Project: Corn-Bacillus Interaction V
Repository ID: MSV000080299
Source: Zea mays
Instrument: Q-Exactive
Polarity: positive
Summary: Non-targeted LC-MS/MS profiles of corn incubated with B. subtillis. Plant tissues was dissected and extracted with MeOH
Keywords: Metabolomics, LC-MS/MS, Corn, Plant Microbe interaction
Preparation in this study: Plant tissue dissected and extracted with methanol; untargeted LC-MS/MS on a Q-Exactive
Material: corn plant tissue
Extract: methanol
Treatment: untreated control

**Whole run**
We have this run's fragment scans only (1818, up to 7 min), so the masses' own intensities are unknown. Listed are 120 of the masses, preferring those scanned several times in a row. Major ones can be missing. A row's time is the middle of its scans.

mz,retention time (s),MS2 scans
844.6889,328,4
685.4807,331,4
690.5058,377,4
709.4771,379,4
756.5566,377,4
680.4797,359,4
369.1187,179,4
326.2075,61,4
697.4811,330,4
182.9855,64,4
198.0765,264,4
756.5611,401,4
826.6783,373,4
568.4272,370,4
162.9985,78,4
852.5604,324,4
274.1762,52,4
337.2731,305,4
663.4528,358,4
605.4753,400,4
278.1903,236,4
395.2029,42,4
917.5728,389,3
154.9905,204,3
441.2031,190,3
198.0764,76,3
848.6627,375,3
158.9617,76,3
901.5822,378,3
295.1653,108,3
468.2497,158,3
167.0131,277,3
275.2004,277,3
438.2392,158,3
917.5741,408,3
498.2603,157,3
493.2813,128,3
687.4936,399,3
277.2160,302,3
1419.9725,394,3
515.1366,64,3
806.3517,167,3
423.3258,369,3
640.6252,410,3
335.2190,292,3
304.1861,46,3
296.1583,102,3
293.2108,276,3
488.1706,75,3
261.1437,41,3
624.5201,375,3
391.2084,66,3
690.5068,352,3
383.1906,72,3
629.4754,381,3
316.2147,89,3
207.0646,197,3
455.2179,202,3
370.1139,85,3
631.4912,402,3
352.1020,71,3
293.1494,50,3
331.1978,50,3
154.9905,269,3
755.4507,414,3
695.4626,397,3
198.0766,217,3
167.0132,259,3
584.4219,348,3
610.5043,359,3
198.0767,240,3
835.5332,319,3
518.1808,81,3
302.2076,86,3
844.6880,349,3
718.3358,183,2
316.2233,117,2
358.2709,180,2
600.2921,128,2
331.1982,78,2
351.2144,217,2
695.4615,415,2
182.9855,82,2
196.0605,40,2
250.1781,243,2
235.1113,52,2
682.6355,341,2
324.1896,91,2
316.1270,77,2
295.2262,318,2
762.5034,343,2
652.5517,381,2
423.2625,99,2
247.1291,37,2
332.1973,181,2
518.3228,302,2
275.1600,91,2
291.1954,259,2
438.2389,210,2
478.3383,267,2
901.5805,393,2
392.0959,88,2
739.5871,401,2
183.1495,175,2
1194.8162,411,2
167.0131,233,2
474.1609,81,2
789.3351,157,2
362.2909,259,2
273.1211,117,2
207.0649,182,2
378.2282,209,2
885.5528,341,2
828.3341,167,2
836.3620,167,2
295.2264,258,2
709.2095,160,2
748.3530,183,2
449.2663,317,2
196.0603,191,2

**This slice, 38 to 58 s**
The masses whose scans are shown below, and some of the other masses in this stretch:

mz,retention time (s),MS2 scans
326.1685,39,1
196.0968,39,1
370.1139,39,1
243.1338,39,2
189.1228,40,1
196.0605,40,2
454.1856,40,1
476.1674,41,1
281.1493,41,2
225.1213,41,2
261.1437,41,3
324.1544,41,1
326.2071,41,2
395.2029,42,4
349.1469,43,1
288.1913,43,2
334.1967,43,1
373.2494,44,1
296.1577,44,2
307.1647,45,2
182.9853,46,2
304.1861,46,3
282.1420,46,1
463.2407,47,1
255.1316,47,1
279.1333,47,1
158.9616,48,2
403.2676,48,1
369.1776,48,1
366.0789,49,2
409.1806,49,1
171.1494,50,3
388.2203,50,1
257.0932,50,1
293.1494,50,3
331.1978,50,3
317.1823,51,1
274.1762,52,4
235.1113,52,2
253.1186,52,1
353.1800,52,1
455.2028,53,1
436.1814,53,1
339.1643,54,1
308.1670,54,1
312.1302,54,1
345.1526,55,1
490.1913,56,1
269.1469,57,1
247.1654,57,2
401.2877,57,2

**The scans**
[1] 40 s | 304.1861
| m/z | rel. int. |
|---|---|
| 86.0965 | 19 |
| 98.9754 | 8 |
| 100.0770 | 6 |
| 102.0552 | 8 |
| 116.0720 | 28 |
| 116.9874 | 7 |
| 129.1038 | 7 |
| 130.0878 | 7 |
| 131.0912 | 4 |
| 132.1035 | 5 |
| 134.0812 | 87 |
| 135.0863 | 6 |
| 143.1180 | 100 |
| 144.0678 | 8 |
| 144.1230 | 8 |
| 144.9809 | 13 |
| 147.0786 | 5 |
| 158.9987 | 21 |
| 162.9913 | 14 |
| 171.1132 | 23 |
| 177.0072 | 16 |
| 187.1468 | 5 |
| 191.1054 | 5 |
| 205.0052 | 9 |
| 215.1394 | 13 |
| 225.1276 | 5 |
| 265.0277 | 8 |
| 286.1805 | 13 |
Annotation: Ion C13H26N3O5+, likely [M+H]+ of C13H25N3O5; structure open. (p = 0.99).
Annotated peaks: 86.0965: C5H12N+; 102.0552: C4H8NO2+; 134.0812: C5H12NO3+ loss of C8H14N2O2; 143.1180: C7H15N2O+ loss of C6H11NO4; 171.1132: C8H15N2O2+ loss of C5H11NO3; 215.1394: C10H19N2O3+ loss of C3H7NO2

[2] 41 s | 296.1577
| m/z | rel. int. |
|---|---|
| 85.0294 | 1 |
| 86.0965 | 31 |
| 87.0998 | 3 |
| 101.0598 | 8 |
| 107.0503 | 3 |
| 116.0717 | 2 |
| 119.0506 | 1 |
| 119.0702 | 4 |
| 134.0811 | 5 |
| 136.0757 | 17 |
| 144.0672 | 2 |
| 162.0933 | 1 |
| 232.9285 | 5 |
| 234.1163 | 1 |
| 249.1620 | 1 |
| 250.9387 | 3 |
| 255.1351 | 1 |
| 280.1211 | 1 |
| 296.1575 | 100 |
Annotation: Ion C12H23N3NaO4+, likely [M+Na]+ of C12H23N3O4; structure open. This ion alone may not settle the call. (p = 0.92).
Annotated peaks: 85.0294: C4H5O2+; 86.0965: C5H12N+; 101.0598: C5H9O2+ loss of C7H14N3NaO2; 107.0503: C7H7O+; 116.0717: C5H10NO2+ loss of C7H13N2NaO2; 119.0702: C5H11O3+ loss of C7H12N3NaO; 134.0811: C5H12NO3+ loss of C7H11N2NaO; 136.0757: C8H10NO+; 255.1351: C12H19N2O4+; 296.1575: C12H23N3NaO4+ precursor

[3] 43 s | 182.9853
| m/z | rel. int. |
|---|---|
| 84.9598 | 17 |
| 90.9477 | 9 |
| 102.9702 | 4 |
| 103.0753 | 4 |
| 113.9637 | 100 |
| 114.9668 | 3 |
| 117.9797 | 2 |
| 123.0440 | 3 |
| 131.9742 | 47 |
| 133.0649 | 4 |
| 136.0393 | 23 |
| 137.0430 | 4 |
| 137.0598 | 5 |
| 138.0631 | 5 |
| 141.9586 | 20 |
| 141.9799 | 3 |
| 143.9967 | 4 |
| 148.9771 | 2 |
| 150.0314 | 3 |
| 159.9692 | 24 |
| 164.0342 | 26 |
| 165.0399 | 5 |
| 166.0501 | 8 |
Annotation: Likely inorganic or metal-containing ion. (p = 0.80)

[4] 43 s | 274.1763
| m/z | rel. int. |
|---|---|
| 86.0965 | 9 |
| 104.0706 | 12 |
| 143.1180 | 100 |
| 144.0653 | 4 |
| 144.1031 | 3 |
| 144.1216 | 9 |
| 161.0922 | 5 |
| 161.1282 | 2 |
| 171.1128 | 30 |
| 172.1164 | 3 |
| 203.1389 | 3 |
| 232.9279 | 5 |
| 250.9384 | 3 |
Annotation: Ion C12H24N3O4+, likely [M+H]+ of C12H23N3O4; structure open. (p = 0.99).
Annotated peaks: 86.0965: C5H12N+ loss of C7H12N2O4; 104.0706: C4H10NO2+ loss of C8H14N2O2; 143.1180: C7H15N2O+ loss of C5H9NO3; 144.0653: C6H10NO3+ loss of C6H14N2O; 161.0922: C6H13N2O3+ loss of C6H11NO; 171.1128: C8H15N2O2+ loss of C4H9NO2

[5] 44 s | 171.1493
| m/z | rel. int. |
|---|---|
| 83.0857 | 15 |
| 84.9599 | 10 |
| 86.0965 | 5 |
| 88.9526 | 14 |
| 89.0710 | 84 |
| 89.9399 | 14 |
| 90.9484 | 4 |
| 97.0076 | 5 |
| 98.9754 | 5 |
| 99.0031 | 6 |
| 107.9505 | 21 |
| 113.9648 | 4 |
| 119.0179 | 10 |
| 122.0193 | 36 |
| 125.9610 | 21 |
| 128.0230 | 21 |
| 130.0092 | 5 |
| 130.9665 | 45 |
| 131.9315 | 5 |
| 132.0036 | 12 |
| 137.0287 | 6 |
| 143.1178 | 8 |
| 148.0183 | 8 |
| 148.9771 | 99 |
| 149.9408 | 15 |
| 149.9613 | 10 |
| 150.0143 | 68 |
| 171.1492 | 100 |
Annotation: Tentative composition C9H19N2O+. This spectrum alone may not be enough to confirm it. Much of the strong signal is not assigned to this ion.

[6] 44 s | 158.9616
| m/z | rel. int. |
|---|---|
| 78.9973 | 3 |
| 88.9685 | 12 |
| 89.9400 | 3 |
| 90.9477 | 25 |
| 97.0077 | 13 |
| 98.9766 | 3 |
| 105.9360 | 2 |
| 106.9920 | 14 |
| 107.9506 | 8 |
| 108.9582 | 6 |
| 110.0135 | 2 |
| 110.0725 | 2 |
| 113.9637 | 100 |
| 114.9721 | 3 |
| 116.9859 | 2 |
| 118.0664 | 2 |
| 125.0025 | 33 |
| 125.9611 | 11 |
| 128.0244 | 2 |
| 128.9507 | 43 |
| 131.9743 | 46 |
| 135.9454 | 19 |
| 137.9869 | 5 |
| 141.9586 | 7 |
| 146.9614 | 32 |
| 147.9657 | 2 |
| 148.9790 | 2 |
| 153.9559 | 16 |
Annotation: Likely salt cluster ion. (p = 0.80)

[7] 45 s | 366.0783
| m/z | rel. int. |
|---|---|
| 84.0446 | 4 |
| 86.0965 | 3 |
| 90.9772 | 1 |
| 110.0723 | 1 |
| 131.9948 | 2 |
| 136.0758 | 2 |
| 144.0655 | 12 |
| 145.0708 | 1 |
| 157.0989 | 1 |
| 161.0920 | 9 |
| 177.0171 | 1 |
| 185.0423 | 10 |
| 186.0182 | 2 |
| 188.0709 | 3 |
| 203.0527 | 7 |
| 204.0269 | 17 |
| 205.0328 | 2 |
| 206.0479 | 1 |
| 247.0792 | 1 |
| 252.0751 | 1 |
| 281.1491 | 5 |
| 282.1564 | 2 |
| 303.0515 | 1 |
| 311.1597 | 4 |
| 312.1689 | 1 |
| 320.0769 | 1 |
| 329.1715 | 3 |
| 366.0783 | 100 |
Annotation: Ion C14H17NNaO9+, likely [M+Na]+ of C14H17NO9; structure open. This scan alone may not settle the call. (p = 0.89).
Annotated peaks: 84.0446: C4H6NO+; 86.0965: C5H12N+; 136.0758: C8H10NO+; 144.0655: C6H10NO3+; 185.0423: C6H10NaO5+ loss of C8H7NO4; 188.0709: C11H10NO2+ loss of C3H7NaO7; 203.0527: C6H12NaO6+ loss of C8H5NO3; 204.0269: C8H7NNaO4+ loss of C6H10O5; 366.0783: C14H17NNaO9+ precursor

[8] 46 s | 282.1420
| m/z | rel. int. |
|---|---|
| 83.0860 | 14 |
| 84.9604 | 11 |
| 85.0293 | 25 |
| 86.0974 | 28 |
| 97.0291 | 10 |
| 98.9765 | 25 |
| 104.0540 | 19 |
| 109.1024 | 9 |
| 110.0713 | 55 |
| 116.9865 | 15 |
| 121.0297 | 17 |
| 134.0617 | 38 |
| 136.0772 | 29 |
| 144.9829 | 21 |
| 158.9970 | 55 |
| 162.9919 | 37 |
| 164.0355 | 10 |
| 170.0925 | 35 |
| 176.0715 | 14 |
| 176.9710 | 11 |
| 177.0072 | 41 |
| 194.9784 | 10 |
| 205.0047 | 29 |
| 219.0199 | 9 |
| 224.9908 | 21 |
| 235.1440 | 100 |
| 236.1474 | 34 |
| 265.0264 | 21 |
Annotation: Small ions: 97.0291 C5H5O2+, 86.0974 C5H12N+, 85.0293 C4H5O2+, 83.0860 C6H11+. No confident formula. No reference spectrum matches.

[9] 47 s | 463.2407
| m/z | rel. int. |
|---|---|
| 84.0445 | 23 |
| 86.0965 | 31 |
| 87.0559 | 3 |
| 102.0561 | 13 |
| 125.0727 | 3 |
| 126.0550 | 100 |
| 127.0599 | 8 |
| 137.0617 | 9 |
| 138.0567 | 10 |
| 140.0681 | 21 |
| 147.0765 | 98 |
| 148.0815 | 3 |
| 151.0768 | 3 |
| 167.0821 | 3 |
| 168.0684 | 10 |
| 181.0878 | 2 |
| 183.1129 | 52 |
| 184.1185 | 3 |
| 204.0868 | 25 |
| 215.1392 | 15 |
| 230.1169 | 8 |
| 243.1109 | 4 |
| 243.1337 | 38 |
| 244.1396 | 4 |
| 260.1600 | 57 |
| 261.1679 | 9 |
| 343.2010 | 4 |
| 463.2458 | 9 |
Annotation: Tentative composition C19H35N4O9+. (p = 0.59).
Annotated peaks: 84.0445: C4H6NO+; 86.0965: C5H12N+; 102.0561: C4H8NO2+; 126.0550: C6H8NO2+; 147.0765: C5H11N2O3+; 183.1129: C9H15N2O2+; 204.0868: C8H14NO5+; 215.1392: C10H19N2O3+; 230.1169: C14H16NO2+; 243.1337: C11H19N2O4+; 260.1600: C11H22N3O4+

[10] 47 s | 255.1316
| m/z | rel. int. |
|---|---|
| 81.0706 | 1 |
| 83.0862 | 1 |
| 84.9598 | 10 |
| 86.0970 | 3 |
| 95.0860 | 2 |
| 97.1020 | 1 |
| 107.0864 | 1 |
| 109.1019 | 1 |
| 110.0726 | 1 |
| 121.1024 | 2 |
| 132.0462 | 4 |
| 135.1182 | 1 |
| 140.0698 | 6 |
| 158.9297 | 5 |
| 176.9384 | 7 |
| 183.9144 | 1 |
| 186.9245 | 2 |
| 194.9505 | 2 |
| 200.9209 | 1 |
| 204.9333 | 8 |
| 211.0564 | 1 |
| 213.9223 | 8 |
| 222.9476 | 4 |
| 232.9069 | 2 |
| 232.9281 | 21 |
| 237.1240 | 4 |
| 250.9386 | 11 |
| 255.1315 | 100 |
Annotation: Tentative composition C10H20N2NaO4+. This ion alone may not settle the call.

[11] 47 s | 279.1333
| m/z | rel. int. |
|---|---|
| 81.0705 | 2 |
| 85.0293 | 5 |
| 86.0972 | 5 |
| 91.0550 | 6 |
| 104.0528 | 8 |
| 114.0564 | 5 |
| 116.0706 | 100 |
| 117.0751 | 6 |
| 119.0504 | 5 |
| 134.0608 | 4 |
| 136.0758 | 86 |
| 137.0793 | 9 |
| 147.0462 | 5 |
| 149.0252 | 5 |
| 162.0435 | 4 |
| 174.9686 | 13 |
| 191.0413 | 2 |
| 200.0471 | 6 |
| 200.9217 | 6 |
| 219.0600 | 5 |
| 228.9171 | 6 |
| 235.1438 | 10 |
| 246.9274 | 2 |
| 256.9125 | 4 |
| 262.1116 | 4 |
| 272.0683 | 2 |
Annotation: [M+H]+ of C14H18N2O4. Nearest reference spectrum tyrosyl-proline, NC(Cc1ccc(O)cc1)C(=O)N1CCCC1C(=O)O; the fit is partial, so an isomer is as likely. Class: Carboxylic acids and derivatives.
Annotated peaks: 86.0972: C5H12N+ loss of C9H7NO4; 91.0550: C7H7+ loss of C7H12N2O4; 116.0706: C5H10NO2+ loss of C9H9NO2; 136.0758: C8H10NO+ loss of C6H9NO3

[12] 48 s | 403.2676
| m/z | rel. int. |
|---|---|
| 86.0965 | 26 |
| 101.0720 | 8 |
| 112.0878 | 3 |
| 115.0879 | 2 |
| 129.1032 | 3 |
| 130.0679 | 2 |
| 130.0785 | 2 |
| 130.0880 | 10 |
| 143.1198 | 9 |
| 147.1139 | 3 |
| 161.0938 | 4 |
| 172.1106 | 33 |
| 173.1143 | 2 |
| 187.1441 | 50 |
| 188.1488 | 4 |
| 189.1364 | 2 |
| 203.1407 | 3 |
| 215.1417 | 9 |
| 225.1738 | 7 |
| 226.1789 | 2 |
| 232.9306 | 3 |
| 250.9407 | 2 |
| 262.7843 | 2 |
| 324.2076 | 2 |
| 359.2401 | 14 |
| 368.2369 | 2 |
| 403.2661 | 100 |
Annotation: Ion C17H35N6O5+, likely [M+H]+ of C17H34N6O5; structure open. (p = 0.93). Likely class: Polypeptides.
Annotated peaks: 86.0965: C5H12N+; 101.0720: C4H9N2O+; 112.0878: C5H10N3+; 129.1032: C6H13N2O+; 147.1139: C6H15N2O2+; 187.1441: C9H19N2O2+; 359.2401: C15H31N6O4+ loss of C2H4O; 403.2661: C17H35N6O5+ precursor

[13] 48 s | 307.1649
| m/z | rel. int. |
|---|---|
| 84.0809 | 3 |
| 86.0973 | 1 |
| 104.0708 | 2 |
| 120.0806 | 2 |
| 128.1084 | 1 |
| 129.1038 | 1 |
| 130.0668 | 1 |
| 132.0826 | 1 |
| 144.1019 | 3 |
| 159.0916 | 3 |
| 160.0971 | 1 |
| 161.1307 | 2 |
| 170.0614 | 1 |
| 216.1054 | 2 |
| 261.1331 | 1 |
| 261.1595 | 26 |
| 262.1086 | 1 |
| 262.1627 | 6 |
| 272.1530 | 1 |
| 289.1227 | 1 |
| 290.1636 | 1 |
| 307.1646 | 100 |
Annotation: Tentative composition C16H23N2O4+. This scan alone may not settle the call. (p = 0.84).
Annotated peaks: 84.0809: C5H10N+; 104.0708: C4H10NO2+; 120.0806: C8H10N+ loss of C8H13NO4; 144.1019: C7H14NO2+ loss of C9H9NO2; 159.0916: C10H11N2+ loss of C6H12O4; 261.1595: C15H21N2O2+ loss of CH2O2; 307.1646: C16H23N2O4+ precursor

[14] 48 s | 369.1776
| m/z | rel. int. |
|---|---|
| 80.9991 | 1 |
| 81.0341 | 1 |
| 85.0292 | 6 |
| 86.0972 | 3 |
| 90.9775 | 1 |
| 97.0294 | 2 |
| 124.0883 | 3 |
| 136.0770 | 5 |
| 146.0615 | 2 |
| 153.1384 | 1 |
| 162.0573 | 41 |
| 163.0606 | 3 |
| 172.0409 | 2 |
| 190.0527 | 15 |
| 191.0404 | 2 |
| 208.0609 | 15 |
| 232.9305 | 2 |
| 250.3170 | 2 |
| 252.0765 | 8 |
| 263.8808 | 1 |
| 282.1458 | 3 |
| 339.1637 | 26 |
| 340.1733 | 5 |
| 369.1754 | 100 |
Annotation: Small ions: 97.0294 C5H5O2+, 86.0972 C5H12N+, 85.0292 C4H5O2+. No confident formula. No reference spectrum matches.

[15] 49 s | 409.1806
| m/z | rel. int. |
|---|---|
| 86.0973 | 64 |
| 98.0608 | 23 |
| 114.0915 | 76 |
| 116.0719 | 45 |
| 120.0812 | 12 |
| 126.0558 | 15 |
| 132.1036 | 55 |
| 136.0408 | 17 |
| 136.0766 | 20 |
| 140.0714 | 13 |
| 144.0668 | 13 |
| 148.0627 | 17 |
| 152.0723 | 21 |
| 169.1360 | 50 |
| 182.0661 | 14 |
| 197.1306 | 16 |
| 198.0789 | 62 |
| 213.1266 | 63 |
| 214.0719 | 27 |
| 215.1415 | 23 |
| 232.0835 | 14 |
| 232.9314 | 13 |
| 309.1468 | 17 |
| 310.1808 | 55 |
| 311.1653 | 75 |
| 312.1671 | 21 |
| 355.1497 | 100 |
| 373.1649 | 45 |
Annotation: Tentative composition C16H29N2O10+. This scan alone may not settle the call. (p = 0.58).
Candidates for C16H28N2O10 [M+H]+, with the chance of each: N-(1-deoxyfructos-1-yl)-isoleucyl-aspartate, CCC(C)C(NCC1(O)OCC(O)C(O)C1O)C(=O)NC(CC(=O)O)C(=O)O, p=0.22; something else, p=0.78
Annotated peaks: 86.0973: C5H12N+; 98.0608: C5H8NO+; 114.0915: C6H12NO+; 120.0812: C8H10N+; 126.0558: C6H8NO2+; 136.0766: C8H10NO+; 140.0714: C7H10NO2+; 148.0627: C8H8N2O+•; 182.0661: C5H12NO6+; 198.0789: C12H10N2O+•; 213.1266: C15H17O+; 214.0719: C9H12NO5+ loss of C7H17NO5; 215.1415: C15H19O+; 309.1468: C15H21N2O5+; 355.1497: C16H23N2O7+ loss of 3 H2O

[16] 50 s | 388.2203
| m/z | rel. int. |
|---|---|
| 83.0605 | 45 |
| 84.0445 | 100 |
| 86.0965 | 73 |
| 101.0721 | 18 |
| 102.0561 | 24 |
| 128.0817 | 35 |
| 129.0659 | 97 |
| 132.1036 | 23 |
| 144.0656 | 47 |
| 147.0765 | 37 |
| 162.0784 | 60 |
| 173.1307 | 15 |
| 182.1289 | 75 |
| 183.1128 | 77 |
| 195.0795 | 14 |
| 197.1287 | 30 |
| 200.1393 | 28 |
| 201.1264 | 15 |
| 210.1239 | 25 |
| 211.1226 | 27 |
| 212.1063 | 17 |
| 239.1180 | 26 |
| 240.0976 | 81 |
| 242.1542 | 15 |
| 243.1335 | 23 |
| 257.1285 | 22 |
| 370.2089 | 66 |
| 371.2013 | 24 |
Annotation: Ion C16H30N5O6+, likely [M+H]+ of C16H29N5O6; structure open. (p = 0.95).
Annotated peaks: 83.0605: C4H7N2+; 84.0445: C4H6NO+; 86.0965: C5H12N+; 101.0721: C4H9N2O+; 102.0561: C4H8NO2+; 128.0817: C5H10N3O+; 129.0659: C5H9N2O2+; 144.0656: C6H10NO3+; 147.0765: C5H11N2O3+; 162.0784: C7H8N5+; 182.1289: C9H16N3O+; 183.1128: C9H15N2O2+; 197.1287: C10H17N2O2+ loss of C6H13N3O4; 200.1393: C9H18N3O2+ loss of C7H12N2O4; 210.1239: C10H16N3O2+ loss of C6H14N2O4; 211.1226: C14H15N2+; 212.1063: C14H14NO+; 239.1180: C15H15N2O+; 240.0976: C10H14N3O4+ loss of C6H16N2O2; 242.1542: C14H18N4+•; 243.1335: C11H19N2O4+ loss of C5H11N3O2; 257.1285: C15H17N2O2+; 370.2089: C16H28N5O5+ loss of H2O

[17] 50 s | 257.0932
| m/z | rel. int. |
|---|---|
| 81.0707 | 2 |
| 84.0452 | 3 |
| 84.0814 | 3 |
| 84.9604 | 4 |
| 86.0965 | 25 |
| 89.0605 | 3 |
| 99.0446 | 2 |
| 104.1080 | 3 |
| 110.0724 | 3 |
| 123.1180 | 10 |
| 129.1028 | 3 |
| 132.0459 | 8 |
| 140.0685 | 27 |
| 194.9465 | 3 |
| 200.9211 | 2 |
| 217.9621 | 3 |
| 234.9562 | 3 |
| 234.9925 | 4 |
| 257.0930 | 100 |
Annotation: Ion C9H18N2NaO3S+, likely [M+Na]+ of C9H18N2O3S; structure open. (p = 0.92). Likely class: Carboxylic acids and derivatives. This ion alone may not settle the call.
Annotated peaks: 81.0707: C6H9+ loss of C3H9N2NaO3S; 84.0452: C4H6NO+ loss of C5H12NNaO2S; 84.0814: C5H10N+ loss of C4H8NNaO3S; 86.0965: C5H12N+ loss of C4H6NNaO3S; 89.0605: C4H9O2+ loss of C5H9N2NaOS; 99.0446: C5H7O2+ loss of C4H11N2NaOS; 104.1080: C5H14NO+ loss of C4H4NNaO2S; 123.1180: C9H15+ loss of H3N2NaO3S; 129.1028: C6H13N2O+ loss of C3H5NaO2S; 140.0685: C5H11NNaO2+ loss of C4H7NOS; 257.0930: C9H18N2NaO3S+ precursor

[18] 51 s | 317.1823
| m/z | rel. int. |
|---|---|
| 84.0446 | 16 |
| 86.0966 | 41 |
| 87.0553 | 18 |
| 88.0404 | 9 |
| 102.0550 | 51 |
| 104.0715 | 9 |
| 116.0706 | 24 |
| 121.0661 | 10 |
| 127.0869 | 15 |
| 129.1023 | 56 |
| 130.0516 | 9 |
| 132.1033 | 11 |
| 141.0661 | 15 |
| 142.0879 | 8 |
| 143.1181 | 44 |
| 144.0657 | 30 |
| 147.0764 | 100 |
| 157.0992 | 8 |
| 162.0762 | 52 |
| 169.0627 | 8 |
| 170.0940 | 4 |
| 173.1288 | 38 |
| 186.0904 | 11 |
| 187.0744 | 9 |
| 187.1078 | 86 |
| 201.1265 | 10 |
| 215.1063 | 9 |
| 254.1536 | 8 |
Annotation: Tentative composition C13H25N4O5+. This spectrum alone may not be enough to confirm it. (p = 0.71).
Annotated peaks: 84.0446: C4H6NO+; 86.0966: C5H12N+; 87.0553: C3H7N2O+; 88.0404: C3H6NO2+; 102.0550: C4H8NO2+; 104.0715: C4H10NO2+; 116.0706: C5H10NO2+; 127.0869: C6H11N2O+ loss of C7H14N2O4; 129.1023: C6H13N2O+ loss of C7H12N2O4; 141.0661: C6H9N2O2+ loss of C7H16N2O3; 143.1181: C7H15N2O+ loss of C6H10N2O4; 144.0657: C6H10NO3+ loss of C7H15N3O2; 147.0764: C5H11N2O3+ loss of C8H14N2O2; 162.0762: C6H12NO4+ loss of C7H13N3O; 173.1288: C8H17N2O2+ loss of C5H8N2O3; 186.0904: C12H12NO+; 187.1078: C8H15N2O3+ loss of C5H10N2O2; 201.1265: C12H15N3+•

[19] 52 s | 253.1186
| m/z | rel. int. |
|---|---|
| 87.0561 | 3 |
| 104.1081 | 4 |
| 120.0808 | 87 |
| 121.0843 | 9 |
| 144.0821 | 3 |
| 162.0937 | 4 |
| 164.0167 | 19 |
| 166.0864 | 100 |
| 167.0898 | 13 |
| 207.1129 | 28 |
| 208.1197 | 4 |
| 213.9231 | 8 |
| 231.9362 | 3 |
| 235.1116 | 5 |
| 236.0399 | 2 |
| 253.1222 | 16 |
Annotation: Formula C12H16N2O4, ion [M+H]+. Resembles Ser-phe (NC(CO)C(=O)NC(Cc1ccccc1)C(=O)O) but not peak for peak; possibly an isomer. Class: Carboxylic acids and derivatives.
Annotated peaks: 87.0561: C3H7N2O+ loss of C9H10O3; 120.0808: C8H10N+ loss of C4H7NO4; 166.0864: C9H12NO2+ loss of C3H5NO2; 207.1129: C11H15N2O2+ loss of CH2O2

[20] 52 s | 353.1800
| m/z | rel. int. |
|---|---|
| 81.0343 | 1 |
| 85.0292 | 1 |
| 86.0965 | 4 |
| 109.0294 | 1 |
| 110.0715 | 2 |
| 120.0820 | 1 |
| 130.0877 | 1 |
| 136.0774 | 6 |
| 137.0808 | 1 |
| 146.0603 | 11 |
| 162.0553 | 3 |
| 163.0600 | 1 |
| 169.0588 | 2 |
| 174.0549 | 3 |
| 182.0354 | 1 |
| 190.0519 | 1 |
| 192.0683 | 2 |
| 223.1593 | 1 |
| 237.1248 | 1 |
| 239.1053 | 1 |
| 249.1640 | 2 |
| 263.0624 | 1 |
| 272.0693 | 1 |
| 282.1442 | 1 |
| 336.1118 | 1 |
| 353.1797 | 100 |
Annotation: Ion C14H26N4NaO5+, likely [M+Na]+ of C14H26N4O5; structure open. This ion alone may not settle the call. (p = 0.89).
Annotated peaks: 81.0343: C5H5O+; 85.0292: C4H5O2+; 86.0965: C5H12N+; 109.0294: C6H5O2+; 110.0715: C5H8N3+; 120.0820: C8H10N+; 146.0603: C9H8NO+; 162.0553: C9H8NO2+; 169.0588: C5H10N2NaO3+ loss of C9H16N2O2; 174.0549: C10H8NO2+; 192.0683: C13H8N2+•; 237.1248: C12H17N2O3+; 353.1797: C14H26N4NaO5+ precursor

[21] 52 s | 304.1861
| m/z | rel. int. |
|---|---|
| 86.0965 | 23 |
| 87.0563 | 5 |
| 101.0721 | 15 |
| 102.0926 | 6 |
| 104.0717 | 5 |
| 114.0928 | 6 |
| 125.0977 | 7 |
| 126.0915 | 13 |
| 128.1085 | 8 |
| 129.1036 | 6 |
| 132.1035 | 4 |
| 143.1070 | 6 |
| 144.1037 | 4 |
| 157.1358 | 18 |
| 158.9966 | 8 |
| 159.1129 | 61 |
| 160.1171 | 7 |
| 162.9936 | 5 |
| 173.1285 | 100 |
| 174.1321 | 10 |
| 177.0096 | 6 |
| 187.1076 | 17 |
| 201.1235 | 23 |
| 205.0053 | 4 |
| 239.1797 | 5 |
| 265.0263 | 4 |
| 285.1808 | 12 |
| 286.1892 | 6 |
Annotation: Ion C13H26N3O5+, likely [M+H]+ of C13H25N3O5; structure open. This scan alone may not settle the call. (p = 0.74).
Annotated peaks: 86.0965: C5H12N+; 87.0563: C3H7N2O+; 101.0721: C4H9N2O+; 102.0926: C5H12NO+; 104.0717: C4H10NO2+; 126.0915: C7H12NO+ loss of C6H14N2O4; 143.1070: C8H15O2+ loss of C5H11N3O3; 159.1129: C7H15N2O2+ loss of C6H11NO3; 173.1285: C8H17N2O2+ loss of C5H9NO3; 187.1076: C8H15N2O3+ loss of C5H11NO2; 201.1235: C9H17N2O3+ loss of C4H9NO2

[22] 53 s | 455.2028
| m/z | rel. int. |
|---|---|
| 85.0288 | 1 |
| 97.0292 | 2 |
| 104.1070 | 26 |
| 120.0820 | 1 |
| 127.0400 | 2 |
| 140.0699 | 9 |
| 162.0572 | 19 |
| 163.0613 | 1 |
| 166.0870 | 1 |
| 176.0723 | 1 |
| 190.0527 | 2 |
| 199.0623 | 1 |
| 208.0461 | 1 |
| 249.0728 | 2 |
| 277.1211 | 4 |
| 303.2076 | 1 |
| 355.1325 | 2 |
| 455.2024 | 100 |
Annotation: Small ions: 104.1070 C5H14NO+, 97.0292 C5H5O2+. No confident formula. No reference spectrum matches.

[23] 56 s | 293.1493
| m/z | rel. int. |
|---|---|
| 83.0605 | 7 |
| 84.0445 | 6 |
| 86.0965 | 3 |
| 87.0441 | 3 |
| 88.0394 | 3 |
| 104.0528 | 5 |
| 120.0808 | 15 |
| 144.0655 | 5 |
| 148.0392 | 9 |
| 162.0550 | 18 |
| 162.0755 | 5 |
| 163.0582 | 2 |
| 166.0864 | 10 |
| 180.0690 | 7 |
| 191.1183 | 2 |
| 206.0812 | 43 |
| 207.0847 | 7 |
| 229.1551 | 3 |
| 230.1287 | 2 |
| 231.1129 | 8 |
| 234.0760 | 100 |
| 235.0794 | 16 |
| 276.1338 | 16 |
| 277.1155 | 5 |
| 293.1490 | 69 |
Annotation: Tentative composition C15H21N2O4+. (p = 0.56).
Annotated peaks: 83.0605: C4H7N2+; 84.0445: C4H6NO+; 120.0808: C8H10N+ loss of C7H11NO4; 144.0655: C6H10NO3+ loss of C9H11NO; 148.0392: C8H6NO2+ loss of C7H15NO2; 162.0550: C9H8NO2+ loss of C6H13NO2; 162.0755: C6H12NO4+ loss of C9H9N; 166.0864: C9H12NO2+ loss of C6H9NO2; 206.0812: C11H12NO3+ loss of C4H9NO; 231.1129: C13H15N2O2+ loss of C2H6O2; 234.0760: C12H12NO4+ loss of C3H9N; 293.1490: C15H21N2O4+ precursor

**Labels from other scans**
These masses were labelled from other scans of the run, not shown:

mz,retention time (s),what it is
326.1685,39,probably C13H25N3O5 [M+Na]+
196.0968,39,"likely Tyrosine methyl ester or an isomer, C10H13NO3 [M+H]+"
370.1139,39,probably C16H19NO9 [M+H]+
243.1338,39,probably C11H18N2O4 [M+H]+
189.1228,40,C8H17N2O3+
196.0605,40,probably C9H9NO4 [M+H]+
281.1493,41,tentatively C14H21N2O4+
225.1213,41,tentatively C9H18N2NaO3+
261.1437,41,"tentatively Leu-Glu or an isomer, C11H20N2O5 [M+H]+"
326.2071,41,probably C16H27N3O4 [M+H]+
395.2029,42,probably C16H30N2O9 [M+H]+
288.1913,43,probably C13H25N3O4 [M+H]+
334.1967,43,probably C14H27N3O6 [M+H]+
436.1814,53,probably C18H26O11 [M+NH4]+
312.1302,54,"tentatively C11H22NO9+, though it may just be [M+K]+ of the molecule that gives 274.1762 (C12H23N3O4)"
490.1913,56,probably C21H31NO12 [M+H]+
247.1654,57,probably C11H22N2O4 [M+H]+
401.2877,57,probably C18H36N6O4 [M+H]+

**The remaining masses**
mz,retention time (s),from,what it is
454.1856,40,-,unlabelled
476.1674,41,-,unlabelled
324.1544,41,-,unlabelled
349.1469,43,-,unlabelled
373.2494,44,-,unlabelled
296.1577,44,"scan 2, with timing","probably C12H23N3O4 [M+Na]+, though it may just be [M+NH4]+ of the molecule that gives 279.1333 (tentatively tyrosyl-proline or an isomer)"
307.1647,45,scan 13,tentatively C16H23N2O4+
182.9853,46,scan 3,probably an inorganic or metal-containing ion
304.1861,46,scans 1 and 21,probably C13H25N3O5 [M+H]+
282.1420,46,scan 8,unlabelled
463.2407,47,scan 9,tentatively C19H35N4O9+
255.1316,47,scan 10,tentatively C10H20N2NaO4+
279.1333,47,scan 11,"tentatively tyrosyl-proline or an isomer, C14H18N2O4 [M+H]+"
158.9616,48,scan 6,probably a salt cluster ion
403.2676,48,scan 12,probably C17H34N6O5 [M+H]+
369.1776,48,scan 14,unlabelled
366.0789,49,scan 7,probably C14H17NO9 [M+Na]+
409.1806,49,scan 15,tentatively C16H29N2O10+
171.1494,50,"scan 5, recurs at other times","tentatively C9H19N2O+ (the spectrum may be mixed) (perhaps background, or a peak's tail)"
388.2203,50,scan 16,probably C16H29N5O6 [M+H]+
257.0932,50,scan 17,probably C9H18N2O3S [M+Na]+
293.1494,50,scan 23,tentatively C15H21N2O4+
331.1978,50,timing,probably [M+H]+ of the molecule that gives 353.1800 (C14H26N4O5)
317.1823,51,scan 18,tentatively C13H25N4O5+
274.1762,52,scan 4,probably C12H23N3O4 [M+H]+
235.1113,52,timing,probably [M+H]+ of the molecule that gives 257.0932 (C9H18N2O3S)
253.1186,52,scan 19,"tentatively Ser-phe or an isomer, C12H16N2O4 [M+H]+"
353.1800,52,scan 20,probably C14H26N4O5 [M+Na]+
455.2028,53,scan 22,unlabelled
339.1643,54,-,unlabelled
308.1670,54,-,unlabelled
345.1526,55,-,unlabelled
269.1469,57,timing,probably [M+Na]+ of the molecule that gives 247.1654 (C11H22N2O4)

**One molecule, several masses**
- At 50 s, 2 masses probably come from one molecule, C9H18N2O3S: 257.0932 [M+Na]+ and 235.1113 [M+H]+.
- At 52 s, 2 masses probably come from one molecule, C14H26N4O5: 353.1800 [M+Na]+ and 331.1978 [M+H]+.
- At 57 s, 2 masses probably come from one molecule, C11H22N2O4: 247.1654 [M+H]+ and 269.1469 [M+Na]+.